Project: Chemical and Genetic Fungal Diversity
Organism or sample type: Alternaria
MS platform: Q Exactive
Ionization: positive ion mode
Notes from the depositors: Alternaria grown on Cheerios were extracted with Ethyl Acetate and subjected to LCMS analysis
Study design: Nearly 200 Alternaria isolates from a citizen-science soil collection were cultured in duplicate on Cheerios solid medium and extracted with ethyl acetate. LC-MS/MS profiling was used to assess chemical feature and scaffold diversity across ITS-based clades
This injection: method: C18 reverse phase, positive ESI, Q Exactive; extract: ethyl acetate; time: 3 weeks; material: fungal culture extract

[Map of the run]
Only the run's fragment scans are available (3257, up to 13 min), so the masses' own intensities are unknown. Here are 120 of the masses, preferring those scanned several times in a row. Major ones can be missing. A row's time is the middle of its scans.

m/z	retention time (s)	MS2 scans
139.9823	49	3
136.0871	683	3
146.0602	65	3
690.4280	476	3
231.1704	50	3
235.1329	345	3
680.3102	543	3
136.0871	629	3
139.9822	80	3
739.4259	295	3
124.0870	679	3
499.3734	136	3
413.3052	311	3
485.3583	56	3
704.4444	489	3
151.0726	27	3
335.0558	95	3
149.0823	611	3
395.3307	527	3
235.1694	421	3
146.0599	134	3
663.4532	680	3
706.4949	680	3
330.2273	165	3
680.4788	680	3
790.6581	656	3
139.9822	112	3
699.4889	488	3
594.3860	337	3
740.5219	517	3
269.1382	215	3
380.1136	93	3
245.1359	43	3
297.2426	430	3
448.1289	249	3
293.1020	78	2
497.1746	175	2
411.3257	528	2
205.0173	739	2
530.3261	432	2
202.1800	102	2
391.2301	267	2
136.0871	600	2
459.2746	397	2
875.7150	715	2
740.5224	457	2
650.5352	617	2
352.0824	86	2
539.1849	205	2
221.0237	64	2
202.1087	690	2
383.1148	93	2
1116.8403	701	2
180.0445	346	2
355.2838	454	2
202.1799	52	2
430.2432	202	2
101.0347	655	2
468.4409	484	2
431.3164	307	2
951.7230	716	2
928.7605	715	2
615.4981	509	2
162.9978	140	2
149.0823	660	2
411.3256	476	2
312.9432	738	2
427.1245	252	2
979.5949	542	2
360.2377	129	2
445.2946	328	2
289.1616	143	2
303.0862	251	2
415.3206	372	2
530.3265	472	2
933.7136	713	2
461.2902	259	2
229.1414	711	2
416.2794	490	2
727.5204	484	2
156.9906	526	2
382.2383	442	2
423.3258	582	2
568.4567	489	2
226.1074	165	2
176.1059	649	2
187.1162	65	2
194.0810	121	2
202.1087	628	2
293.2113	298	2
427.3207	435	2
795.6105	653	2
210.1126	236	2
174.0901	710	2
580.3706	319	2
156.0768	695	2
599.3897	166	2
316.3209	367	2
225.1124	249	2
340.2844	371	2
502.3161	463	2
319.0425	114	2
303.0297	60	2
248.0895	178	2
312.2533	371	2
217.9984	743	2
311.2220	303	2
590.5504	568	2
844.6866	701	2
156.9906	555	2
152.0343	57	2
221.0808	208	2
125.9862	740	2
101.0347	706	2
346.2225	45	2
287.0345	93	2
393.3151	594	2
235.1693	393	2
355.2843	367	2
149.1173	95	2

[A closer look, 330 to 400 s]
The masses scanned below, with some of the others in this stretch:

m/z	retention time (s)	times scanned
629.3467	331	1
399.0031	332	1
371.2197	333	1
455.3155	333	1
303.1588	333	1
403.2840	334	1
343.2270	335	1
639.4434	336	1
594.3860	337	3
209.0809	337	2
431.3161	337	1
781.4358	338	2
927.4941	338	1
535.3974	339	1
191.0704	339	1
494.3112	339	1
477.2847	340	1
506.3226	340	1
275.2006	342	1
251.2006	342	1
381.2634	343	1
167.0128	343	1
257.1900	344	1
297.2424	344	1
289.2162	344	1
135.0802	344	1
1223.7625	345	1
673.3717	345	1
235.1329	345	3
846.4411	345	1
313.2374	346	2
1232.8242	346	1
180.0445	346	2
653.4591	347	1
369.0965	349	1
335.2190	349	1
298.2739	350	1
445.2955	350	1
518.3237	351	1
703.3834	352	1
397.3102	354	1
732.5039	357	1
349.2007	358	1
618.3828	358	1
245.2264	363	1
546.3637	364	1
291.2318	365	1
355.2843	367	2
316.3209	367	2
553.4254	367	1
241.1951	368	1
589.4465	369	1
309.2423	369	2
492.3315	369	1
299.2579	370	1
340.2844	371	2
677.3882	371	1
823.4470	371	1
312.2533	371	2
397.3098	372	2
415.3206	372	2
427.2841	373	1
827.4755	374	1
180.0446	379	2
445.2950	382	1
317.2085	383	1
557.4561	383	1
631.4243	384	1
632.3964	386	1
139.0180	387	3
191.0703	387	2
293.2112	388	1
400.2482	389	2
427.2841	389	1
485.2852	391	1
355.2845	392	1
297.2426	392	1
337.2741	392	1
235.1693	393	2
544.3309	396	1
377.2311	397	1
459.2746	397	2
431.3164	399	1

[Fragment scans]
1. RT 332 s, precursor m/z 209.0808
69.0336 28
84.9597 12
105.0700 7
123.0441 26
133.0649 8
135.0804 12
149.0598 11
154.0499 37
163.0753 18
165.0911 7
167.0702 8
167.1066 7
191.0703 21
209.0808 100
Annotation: Ion formula C11H13O4+; adduct and structure open. Possibly formed in the source.
Annotated peaks: 69.0336 = C4H5O+ loss of C7H8O3 | 105.0700 = C8H9+ loss of C3H4O4 | 123.0441 = C7H7O2+ loss of C4H6O2 | 133.0649 = C9H9O+ loss of C2H4O3 | 135.0804 = C9H11O+ loss of C2H2O3 | 149.0598 = C9H9O2+ loss of C2H4O2 | 163.0753 = C10H11O2+ loss of CH2O2 | 165.0911 = C10H13O2+ loss of CO2 | 167.0702 = C9H11O3+ loss of C2H2O | 191.0703 = C11H11O3+ loss of H2O | 209.0808 = C11H13O4+ (precursor)

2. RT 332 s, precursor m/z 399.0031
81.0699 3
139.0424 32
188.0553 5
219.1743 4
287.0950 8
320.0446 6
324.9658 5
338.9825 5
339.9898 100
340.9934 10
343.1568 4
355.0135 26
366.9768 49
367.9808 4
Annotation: Ion C17H13Cl2O7+, likely [M+H]+ of C17H12Cl2O7; structure open. This scan alone may not settle the call.
Candidates for C17H12Cl2O7 [M+H]+, with the chance of each: 24% Geodin, COC(=O)C1=CC(=O)C=C(OC)C12Oc1c(Cl)c(C)c(Cl)c(O)c1C2=O | 4% COC(=O)C1=CC(=O)C=C(C)C12Oc1c(Cl)c(OC)c(Cl)c(O)c1C2=O (in silico) | 72% none of these
Annotated peaks: 324.9658 = C14H7Cl2O5+ loss of C3H6O2 | 338.9825 = C15H9Cl2O5+ loss of C2H4O2 | 339.9898 = C15H10Cl2O5+• | 355.0135 = C16H13Cl2O5+ loss of CO2 | 366.9768 = C16H9Cl2O6+ loss of CH4O

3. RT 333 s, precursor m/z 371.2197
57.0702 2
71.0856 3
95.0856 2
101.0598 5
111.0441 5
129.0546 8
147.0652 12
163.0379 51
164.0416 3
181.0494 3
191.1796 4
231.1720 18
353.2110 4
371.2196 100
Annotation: Ion C21H32NaO4+, likely [M+Na]+ of C21H32O4; structure open.

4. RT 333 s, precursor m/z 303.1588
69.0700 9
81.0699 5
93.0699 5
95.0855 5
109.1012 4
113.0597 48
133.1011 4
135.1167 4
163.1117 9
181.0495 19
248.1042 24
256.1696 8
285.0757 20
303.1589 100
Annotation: Ion C18H23O4+, likely [M+H]+ of C18H22O4; structure open.
Candidates for C18H22O4 [M+H]+, with the chance of each: 15% Solanapyrone A, COc1cc(C2C(C)C=CC3CCCCC32)oc(=O)c1C=O | 10% prosolanapyrone III, CC=CC=CCCCCC=Cc1cc(OC)c(C=O)c(=O)o1 | 4% C=C1CCC(=C(C)C)CC1CC1=C(O)C(=O)C(OC)=CC1=O | 71% none of these
Annotated peaks: 69.0700 = C5H9+ | 81.0699 = C6H9+ | 93.0699 = C7H9+ | 95.0855 = C7H11+ | 109.1012 = C8H13+ loss of C10H10O4 | 113.0597 = C6H9O2+ loss of C12H14O2 | 133.1011 = C10H13+ loss of C8H10O4 | 135.1167 = C10H15+ loss of C8H8O4 | 163.1117 = C11H15O+ loss of C7H8O3 | 181.0495 = C9H9O4+ loss of C9H14 | 248.1042 = C14H16O4+• | 303.1589 = C18H23O4+ (precursor)

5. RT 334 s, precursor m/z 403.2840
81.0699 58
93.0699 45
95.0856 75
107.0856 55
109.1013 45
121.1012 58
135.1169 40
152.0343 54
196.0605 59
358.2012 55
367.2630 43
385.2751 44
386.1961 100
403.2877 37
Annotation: Ion formula C25H39O4+; adduct and structure open.
Annotated peaks: 81.0699 = C6H9+ | 93.0699 = C7H9+ | 95.0856 = C7H11+ | 107.0856 = C8H11+ | 109.1013 = C8H13+ | 121.1012 = C9H13+ | 135.1169 = C10H15+ | 367.2630 = C25H35O2+ loss of 2 H2O | 385.2751 = C25H37O3+ loss of H2O | 403.2877 = C25H39O4+ (precursor)

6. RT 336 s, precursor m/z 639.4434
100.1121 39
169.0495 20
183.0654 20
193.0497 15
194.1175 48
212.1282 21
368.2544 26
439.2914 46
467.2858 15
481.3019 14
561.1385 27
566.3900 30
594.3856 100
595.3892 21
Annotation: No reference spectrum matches. No confident formula. Precursor loses C2H7N to 594.3856. Low-mass fragments fit 169.0495 C8H9O4+, 100.1121 C6H14N+.

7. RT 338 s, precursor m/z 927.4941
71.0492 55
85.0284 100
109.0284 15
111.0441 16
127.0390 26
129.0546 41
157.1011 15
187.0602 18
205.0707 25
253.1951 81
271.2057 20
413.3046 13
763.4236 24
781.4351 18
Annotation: Ion C47H75O18+, likely [M+H]+ of C47H74O18; structure open.
Annotated peaks: 71.0492 = C4H7O+ | 85.0284 = C4H5O2+ | 109.0284 = C6H5O2+ | 111.0441 = C6H7O2+ | 127.0390 = C6H7O3+ | 129.0546 = C6H9O3+ | 157.1011 = C12H13+ | 187.0602 = C8H11O5+ | 205.0707 = C8H13O6+ | 253.1951 = C19H25+ | 271.2057 = C19H27O+ | 413.3046 = C27H41O3+ | 781.4351 = C41H65O14+ loss of C6H10O4

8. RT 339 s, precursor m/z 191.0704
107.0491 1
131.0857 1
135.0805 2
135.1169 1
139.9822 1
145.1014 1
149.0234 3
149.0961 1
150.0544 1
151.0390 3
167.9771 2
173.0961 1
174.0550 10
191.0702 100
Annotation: Reads as calcium adduct ion (CaC5H15N2O3+).

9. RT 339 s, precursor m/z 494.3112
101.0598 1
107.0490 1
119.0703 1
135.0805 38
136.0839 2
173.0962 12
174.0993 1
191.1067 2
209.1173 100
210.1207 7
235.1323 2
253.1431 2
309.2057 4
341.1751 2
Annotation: Likely CCCCOCCOCC(O)COc1ccc(C(C)(C)c2ccc(OCC(O)CO)cc2)cc1 (C27H40O7, [M+NH4]+). Class: Benzene and substituted derivatives.
Candidates for C27H40O7 [M+NH4]+, with the chance of each: 78% CCCCOCCOCC(O)COc1ccc(C(C)(C)c2ccc(OCC(O)CO)cc2)cc1 | 22% none of these
Annotated peaks: 135.0805 = C9H11O+ | 173.0962 = C12H13O+ | 209.1173 = C12H17O3+ | 309.2057 = C18H29O4+ loss of C9H15NO3

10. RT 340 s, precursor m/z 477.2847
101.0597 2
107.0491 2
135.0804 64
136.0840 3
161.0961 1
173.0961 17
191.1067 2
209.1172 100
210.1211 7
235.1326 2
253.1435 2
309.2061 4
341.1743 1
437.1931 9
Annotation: Comes out with scan 9, and together they fit one molecule, C27H40O7, as [M+NH4]+ there and [M+H]+ here. Likely CCCCOCCOCC(O)COc1ccc(C(C)(C)c2ccc(OCC(O)CO)cc2)cc1 (C27H40O7, [M+H]+). Class: Benzene and substituted derivatives.
Candidates for C27H40O7 [M+H]+, with the chance of each: 74% CCCCOCCOCC(O)COc1ccc(C(C)(C)c2ccc(OCC(O)CO)cc2)cc1 | 26% none of these
Annotated peaks: 135.0804 = C9H11O+ | 173.0961 = C12H13O+ | 209.1172 = C12H17O3+ | 309.2061 = C18H29O4+ loss of C9H12O3

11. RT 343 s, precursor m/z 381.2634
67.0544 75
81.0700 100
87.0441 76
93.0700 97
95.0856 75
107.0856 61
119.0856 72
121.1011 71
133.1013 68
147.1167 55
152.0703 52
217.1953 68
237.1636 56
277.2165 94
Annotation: Tentative composition C22H37O5+.
Annotated peaks: 67.0544 = C5H7+ | 81.0700 = C6H9+ | 87.0441 = C4H7O2+ | 93.0700 = C7H9+ | 95.0856 = C7H11+ | 107.0856 = C8H11+ | 119.0856 = C9H11+ | 121.1011 = C9H13+ | 133.1013 = C10H13+ | 147.1167 = C11H15+ | 217.1953 = C16H25+ loss of C6H12O5 | 277.2165 = C18H29O2+ loss of C4H8O3

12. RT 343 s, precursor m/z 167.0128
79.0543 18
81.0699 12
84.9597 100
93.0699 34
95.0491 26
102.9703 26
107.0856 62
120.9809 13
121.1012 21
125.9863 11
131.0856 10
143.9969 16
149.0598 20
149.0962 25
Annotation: Reads as calcium adduct ion (CaC5H7N2O2+). This scan alone may not settle the call.

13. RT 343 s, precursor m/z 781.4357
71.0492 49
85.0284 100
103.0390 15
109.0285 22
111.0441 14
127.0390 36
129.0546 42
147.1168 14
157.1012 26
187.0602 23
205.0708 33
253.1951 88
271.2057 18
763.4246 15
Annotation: Ion C41H65O14+, likely [M+H]+ of C41H64O14; structure open. Class: Steroids and steroid derivatives.
Annotated peaks: 71.0492 = C4H7O+ | 85.0284 = C4H5O2+ | 103.0390 = C4H7O3+ | 109.0285 = C6H5O2+ | 111.0441 = C6H7O2+ | 127.0390 = C6H7O3+ | 129.0546 = C6H9O3+ | 147.1168 = C11H15+ | 157.1012 = C12H13+ | 187.0602 = C8H11O5+ | 205.0708 = C8H13O6+ | 253.1951 = C19H25+ | 271.2057 = C19H27O+ | 763.4246 = C41H63O13+ loss of H2O

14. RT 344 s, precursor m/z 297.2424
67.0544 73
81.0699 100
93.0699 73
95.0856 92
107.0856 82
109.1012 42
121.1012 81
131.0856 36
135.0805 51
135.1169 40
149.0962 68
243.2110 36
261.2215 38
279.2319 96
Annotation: Ion formula C18H33O3+; adduct and structure open.
Annotated peaks: 67.0544 = C5H7+ | 81.0699 = C6H9+ | 93.0699 = C7H9+ | 95.0856 = C7H11+ | 107.0856 = C8H11+ loss of C10H22O3 | 109.1012 = C8H13+ loss of C10H20O3 | 121.1012 = C9H13+ loss of C9H20O3 | 131.0856 = C10H11+ | 135.0805 = C9H11O+ | 135.1169 = C10H15+ loss of C8H18O3 | 149.0962 = C10H13O+ | 243.2110 = C18H27+ loss of 3 H2O | 261.2215 = C18H29O+ loss of 2 H2O | 279.2319 = C18H31O2+ loss of H2O

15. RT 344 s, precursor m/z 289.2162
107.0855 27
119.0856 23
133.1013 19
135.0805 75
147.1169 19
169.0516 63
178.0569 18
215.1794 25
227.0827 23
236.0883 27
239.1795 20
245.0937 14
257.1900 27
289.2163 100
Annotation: Ion formula C19H29O2+; adduct and structure open.
Annotated peaks: 107.0855 = C8H11+ loss of C11H18O2 | 119.0856 = C9H11+ loss of C10H18O2 | 133.1013 = C10H13+ loss of C9H16O2 | 135.0805 = C9H11O+ loss of C10H18O | 147.1169 = C11H15+ loss of C8H14O2 | 215.1794 = C16H23+ loss of C3H6O2 | 239.1795 = C18H23+ | 257.1900 = C18H25O+ loss of CH4O | 289.2163 = C19H29O2+ (precursor)

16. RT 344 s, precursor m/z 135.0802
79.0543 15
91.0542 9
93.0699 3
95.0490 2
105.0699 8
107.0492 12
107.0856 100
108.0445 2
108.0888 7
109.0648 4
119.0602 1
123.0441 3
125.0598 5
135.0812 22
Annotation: Ion formula C9H11O+; adduct and structure open.
Annotated peaks: 79.0543 = C6H7+ loss of C3H4O | 91.0542 = C7H7+ loss of C2H4O | 105.0699 = C8H9+ loss of CH2O | 107.0492 = C7H7O+ loss of C2H4 | 107.0856 = C8H11+ loss of CO | 109.0648 = C7H9O+ loss of C2H2 | 135.0812 = C9H11O+ (precursor)

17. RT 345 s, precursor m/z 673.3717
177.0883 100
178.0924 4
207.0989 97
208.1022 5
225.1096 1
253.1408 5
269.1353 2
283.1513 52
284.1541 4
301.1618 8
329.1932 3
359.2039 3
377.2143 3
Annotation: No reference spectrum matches. Tentative formulas, best first: C39H54NaO8+, score 0.26.

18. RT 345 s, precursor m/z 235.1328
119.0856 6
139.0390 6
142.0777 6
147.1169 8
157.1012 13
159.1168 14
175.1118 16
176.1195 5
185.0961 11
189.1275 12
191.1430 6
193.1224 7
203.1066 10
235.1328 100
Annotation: Ion formula C14H19O3+; adduct and structure open. Class: Pyrans.
Annotated peaks: 119.0856 = C9H11+ loss of C5H8O3 | 139.0390 = C7H7O3+ loss of C7H12 | 142.0777 = C11H10+• | 147.1169 = C11H15+ loss of C3H4O3 | 157.1012 = C12H13+ loss of C2H6O3 | 159.1168 = C12H15+ loss of C2H4O3 | 175.1118 = C12H15O+ loss of C2H4O2 | 176.1195 = C12H16O+• | 185.0961 = C13H13O+ | 189.1275 = C13H17O+ loss of CH2O2 | 191.1430 = C13H19O+ loss of CO2 | 193.1224 = C12H17O2+ loss of C2H2O | 203.1066 = C13H15O2+ loss of CH4O | 235.1328 = C14H19O3+ (precursor)

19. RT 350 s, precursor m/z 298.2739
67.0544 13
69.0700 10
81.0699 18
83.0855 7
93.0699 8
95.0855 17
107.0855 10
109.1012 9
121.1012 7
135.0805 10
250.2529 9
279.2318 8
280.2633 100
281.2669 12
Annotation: Ion formula C18H36NO2+; adduct and structure open.
Annotated peaks: 67.0544 = C5H7+ | 69.0700 = C5H9+ | 81.0699 = C6H9+ | 83.0855 = C6H11+ | 93.0699 = C7H9+ | 95.0855 = C7H11+ | 107.0855 = C8H11+ | 109.1012 = C8H13+ loss of C10H23NO2 | 121.1012 = C9H13+ | 135.0805 = C9H11O+ | 250.2529 = C17H32N+ loss of CH4O2 | 280.2633 = C18H34NO+ loss of H2O

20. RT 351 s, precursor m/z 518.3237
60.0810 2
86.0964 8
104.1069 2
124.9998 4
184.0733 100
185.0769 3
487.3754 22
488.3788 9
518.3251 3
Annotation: Ion C26H49NO7P+, likely [M+H]+ of C26H48NO7P; structure open. Class: Glycerophospholipids.
Annotated peaks: 86.0964 = C5H12N+ | 184.0733 = C5H15NO4P+ | 518.3251 = C26H49NO7P+ (precursor)

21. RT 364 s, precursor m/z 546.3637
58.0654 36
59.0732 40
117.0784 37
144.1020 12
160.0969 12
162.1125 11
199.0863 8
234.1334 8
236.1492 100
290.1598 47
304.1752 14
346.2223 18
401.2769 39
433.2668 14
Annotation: Ion C28H52NO9+, likely [M+H]+ of C28H51NO9; structure open.
Annotated peaks: 58.0654 = C3H8N+ | 144.1020 = C7H14NO2+ | 160.0969 = C7H14NO3+ | 162.1125 = C7H16NO3+ | 234.1334 = C10H20NO5+ | 236.1492 = C10H22NO5+ | 290.1598 = C13H24NO6+ | 304.1752 = C14H26NO6+ | 346.2223 = C17H32NO6+

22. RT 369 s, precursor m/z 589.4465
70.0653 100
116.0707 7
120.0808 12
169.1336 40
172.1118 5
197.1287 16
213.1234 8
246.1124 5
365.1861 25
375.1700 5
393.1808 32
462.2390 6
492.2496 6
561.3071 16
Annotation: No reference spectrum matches. No confident formula. Low-mass fragments fit 172.1118 C12H14N+, 169.1336 C9H17N2O+, 120.0808 C8H10N+, 116.0707 C5H10NO2+, 70.0653 C4H8N+.

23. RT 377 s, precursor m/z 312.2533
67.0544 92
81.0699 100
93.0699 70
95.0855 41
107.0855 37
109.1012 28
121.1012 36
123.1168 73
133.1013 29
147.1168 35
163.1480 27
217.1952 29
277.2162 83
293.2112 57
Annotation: Ion C18H34NO3+, likely [M+NH4]+ of C18H30O3; structure open.
Annotated peaks: 67.0544 = C5H7+ | 81.0699 = C6H9+ | 93.0699 = C7H9+ | 95.0855 = C7H11+ | 107.0855 = C8H11+ | 109.1012 = C8H13+ | 121.1012 = C9H13+ loss of C9H21NO3 | 123.1168 = C9H15+ loss of C9H19NO3 | 133.1013 = C10H13+ | 147.1168 = C11H15+ | 163.1480 = C12H19+ loss of C6H15NO3 | 217.1952 = C16H25+ | 277.2162 = C18H29O2+ loss of H2O + NH3

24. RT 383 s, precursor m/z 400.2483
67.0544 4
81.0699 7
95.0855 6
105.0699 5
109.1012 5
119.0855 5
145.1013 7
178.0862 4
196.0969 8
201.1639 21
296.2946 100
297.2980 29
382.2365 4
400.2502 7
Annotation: Ion formula C24H34NO4+; adduct and structure open. Much of the strong signal is not assigned to this ion.

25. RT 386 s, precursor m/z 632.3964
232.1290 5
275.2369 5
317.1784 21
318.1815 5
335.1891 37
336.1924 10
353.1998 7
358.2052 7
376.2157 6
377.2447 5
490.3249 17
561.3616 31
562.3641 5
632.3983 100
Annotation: Ion C31H55N5NaO7+, likely [M+Na]+ of C31H55N5O7; structure open.
Annotated peaks: 232.1290 = C9H18N3O4+ | 275.2369 = C19H31O+ | 317.1784 = C22H23NO+• | 335.1891 = C11H28N4NaO6+ | 358.2052 = C13H29N5NaO5+ | 376.2157 = C13H31N5NaO6+ | 561.3616 = C28H50N4NaO6+ loss of C3H5NO | 632.3983 = C31H55N5NaO7+ (precursor)

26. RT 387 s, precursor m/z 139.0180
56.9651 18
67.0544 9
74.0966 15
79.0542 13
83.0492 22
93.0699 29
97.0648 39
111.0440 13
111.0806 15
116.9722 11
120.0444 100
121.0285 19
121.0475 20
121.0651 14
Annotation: Reads as calcium adduct ion (CaC4H7N2O+). This scan alone may not settle the call.

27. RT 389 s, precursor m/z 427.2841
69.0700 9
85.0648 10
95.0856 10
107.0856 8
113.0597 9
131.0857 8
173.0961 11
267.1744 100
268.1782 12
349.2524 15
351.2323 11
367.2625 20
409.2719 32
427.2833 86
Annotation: Ion C27H39O4+, likely [M+H]+ of C27H38O4; structure open. Class: Steroids and steroid derivatives.
Annotated peaks: 69.0700 = C5H9+ | 85.0648 = C5H9O+ | 95.0856 = C7H11+ | 107.0856 = C8H11+ | 113.0597 = C6H9O2+ | 131.0857 = C10H11+ | 173.0961 = C12H13O+ | 267.1744 = C19H23O+ loss of C8H16O3 | 349.2524 = C25H33O+ loss of C2H6O3 | 351.2323 = C24H31O2+ loss of C3H8O2 | 367.2625 = C25H35O2+ loss of C2H4O2 | 427.2833 = C27H39O4+ (precursor)

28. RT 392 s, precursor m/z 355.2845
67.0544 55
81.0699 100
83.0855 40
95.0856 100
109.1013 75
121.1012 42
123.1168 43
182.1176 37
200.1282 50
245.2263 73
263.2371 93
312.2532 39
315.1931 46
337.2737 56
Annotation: Ion C21H39O4+, likely [M+H]+ of C21H38O4; structure open.
Annotated peaks: 67.0544 = C5H7+ | 81.0699 = C6H9+ | 83.0855 = C6H11+ | 95.0856 = C7H11+ | 109.1013 = C8H13+ | 121.1012 = C9H13+ | 123.1168 = C9H15+ | 245.2263 = C18H29+ | 263.2371 = C18H31O+ loss of C3H8O3 | 337.2737 = C21H37O3+ loss of H2O

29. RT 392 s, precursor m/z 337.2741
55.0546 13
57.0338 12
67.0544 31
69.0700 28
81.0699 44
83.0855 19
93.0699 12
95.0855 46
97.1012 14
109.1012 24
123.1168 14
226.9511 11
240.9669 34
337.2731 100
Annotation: A weak lead: MG 18:2, C21H38O4, [M+H-H2O]+.
Annotated peaks: 55.0546 = C4H7+ | 57.0338 = C3H5O+ | 67.0544 = C5H7+ | 69.0700 = C5H9+ | 81.0699 = C6H9+ | 83.0855 = C6H11+ | 93.0699 = C7H9+ | 95.0855 = C7H11+ | 97.1012 = C7H13+ | 109.1012 = C8H13+ | 123.1168 = C9H15+ | 337.2731 = C21H37O3+ (precursor)

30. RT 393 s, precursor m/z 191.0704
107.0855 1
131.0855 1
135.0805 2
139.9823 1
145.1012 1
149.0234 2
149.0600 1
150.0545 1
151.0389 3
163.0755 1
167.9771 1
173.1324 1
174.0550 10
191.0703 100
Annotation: Reads as calcium adduct ion (CaC5H15N2O3+).

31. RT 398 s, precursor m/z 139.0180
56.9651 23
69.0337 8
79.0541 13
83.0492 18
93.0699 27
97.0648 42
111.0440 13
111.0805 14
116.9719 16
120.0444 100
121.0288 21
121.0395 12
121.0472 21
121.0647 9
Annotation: Reads as calcium adduct ion (CaC4H7N2O+). This scan alone may not settle the call.

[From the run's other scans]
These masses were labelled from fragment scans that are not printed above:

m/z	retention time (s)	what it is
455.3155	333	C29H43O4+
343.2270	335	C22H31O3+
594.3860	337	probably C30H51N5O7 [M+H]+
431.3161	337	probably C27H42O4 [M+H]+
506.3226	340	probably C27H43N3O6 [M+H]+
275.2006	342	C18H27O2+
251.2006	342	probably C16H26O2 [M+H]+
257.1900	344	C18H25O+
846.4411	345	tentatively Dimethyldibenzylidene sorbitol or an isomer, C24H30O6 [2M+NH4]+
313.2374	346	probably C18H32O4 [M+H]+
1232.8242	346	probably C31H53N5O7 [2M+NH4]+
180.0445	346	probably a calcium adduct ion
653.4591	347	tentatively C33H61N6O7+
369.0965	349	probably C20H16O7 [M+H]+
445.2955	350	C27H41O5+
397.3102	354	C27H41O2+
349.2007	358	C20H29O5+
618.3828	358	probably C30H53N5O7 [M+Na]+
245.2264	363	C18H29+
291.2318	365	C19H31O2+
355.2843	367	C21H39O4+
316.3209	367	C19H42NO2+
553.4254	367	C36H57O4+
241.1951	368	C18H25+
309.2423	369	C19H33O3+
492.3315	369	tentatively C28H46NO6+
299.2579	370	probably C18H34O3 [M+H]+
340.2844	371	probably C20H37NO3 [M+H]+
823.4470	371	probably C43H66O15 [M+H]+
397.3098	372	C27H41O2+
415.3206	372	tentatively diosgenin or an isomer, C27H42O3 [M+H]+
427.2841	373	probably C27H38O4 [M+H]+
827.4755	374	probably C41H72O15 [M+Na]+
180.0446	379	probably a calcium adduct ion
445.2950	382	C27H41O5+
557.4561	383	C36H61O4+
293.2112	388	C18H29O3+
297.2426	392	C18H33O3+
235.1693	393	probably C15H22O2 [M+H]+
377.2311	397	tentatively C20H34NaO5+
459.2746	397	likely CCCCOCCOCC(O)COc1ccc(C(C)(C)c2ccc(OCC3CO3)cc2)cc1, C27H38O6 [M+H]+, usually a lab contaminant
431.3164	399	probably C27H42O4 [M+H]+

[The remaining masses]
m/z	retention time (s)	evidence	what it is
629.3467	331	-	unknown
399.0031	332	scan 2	probably C17H12Cl2O7 [M+H]+
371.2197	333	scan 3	probably C21H32O4 [M+Na]+
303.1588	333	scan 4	probably C18H22O4 [M+H]+
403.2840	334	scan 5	C25H39O4+
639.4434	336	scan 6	unknown
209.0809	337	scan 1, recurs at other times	C11H13O4+ (perhaps background, or a peak's tail)
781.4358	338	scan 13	probably C41H64O14 [M+H]+
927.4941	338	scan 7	probably C47H74O18 [M+H]+
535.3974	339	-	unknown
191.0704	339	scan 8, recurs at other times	probably a calcium adduct ion (perhaps background, or a peak's tail)
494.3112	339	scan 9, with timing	probably [M+NH4]+ of the molecule that gives 477.2847 (C27H40O7), usually a lab contaminant
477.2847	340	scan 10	likely CCCCOCCOCC(O)COc1ccc(C(C)(C)c2ccc(OCC(O)CO)cc2)cc1, C27H40O7 [M+H]+, usually a lab contaminant
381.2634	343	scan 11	tentatively C22H37O5+
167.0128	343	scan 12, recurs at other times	probably a calcium adduct ion (perhaps background, or a peak's tail)
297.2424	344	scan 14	C18H33O3+
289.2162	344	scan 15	C19H29O2+
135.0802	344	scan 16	C9H11O+
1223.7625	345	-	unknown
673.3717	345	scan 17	unknown
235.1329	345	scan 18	C14H19O3+
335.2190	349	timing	probably [M+Na]+ of the molecule that gives 313.2374 (C18H32O4)
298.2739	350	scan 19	C18H36NO2+
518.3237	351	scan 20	probably C26H48NO7P [M+H]+
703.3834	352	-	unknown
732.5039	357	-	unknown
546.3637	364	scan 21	probably C28H51NO9 [M+H]+
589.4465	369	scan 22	unknown
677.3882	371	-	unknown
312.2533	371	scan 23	probably C18H30O3 [M+NH4]+
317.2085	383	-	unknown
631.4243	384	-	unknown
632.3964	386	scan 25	probably C31H55N5O7 [M+Na]+
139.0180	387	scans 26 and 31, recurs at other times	probably a calcium adduct ion (perhaps background, or a peak's tail)
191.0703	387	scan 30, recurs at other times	probably a calcium adduct ion (perhaps background, or a peak's tail)
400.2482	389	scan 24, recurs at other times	probably C24H34NO4+ (the spectrum may be mixed) (perhaps background, or a peak's tail)
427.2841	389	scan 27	probably C27H38O4 [M+H]+
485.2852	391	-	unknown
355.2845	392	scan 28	probably C21H38O4 [M+H]+
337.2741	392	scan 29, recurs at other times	tentatively MG 18:2, C21H38O4 [M+H-H2O]+ (perhaps background, or a peak's tail)
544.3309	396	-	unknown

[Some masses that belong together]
- At 340 s, 2 masses probably come from one molecule, likely CCCCOCCOCC(O)COc1ccc(C(C)(C)c2ccc(OCC(O)CO)cc2)cc1 (C27H40O7), usually a lab contaminant: 477.2847 [M+H]+ and 494.3112 [M+NH4]+.
- At 346 s, 2 masses probably come from one molecule, C18H32O4: 313.2374 [M+H]+ and 335.2190 [M+Na]+.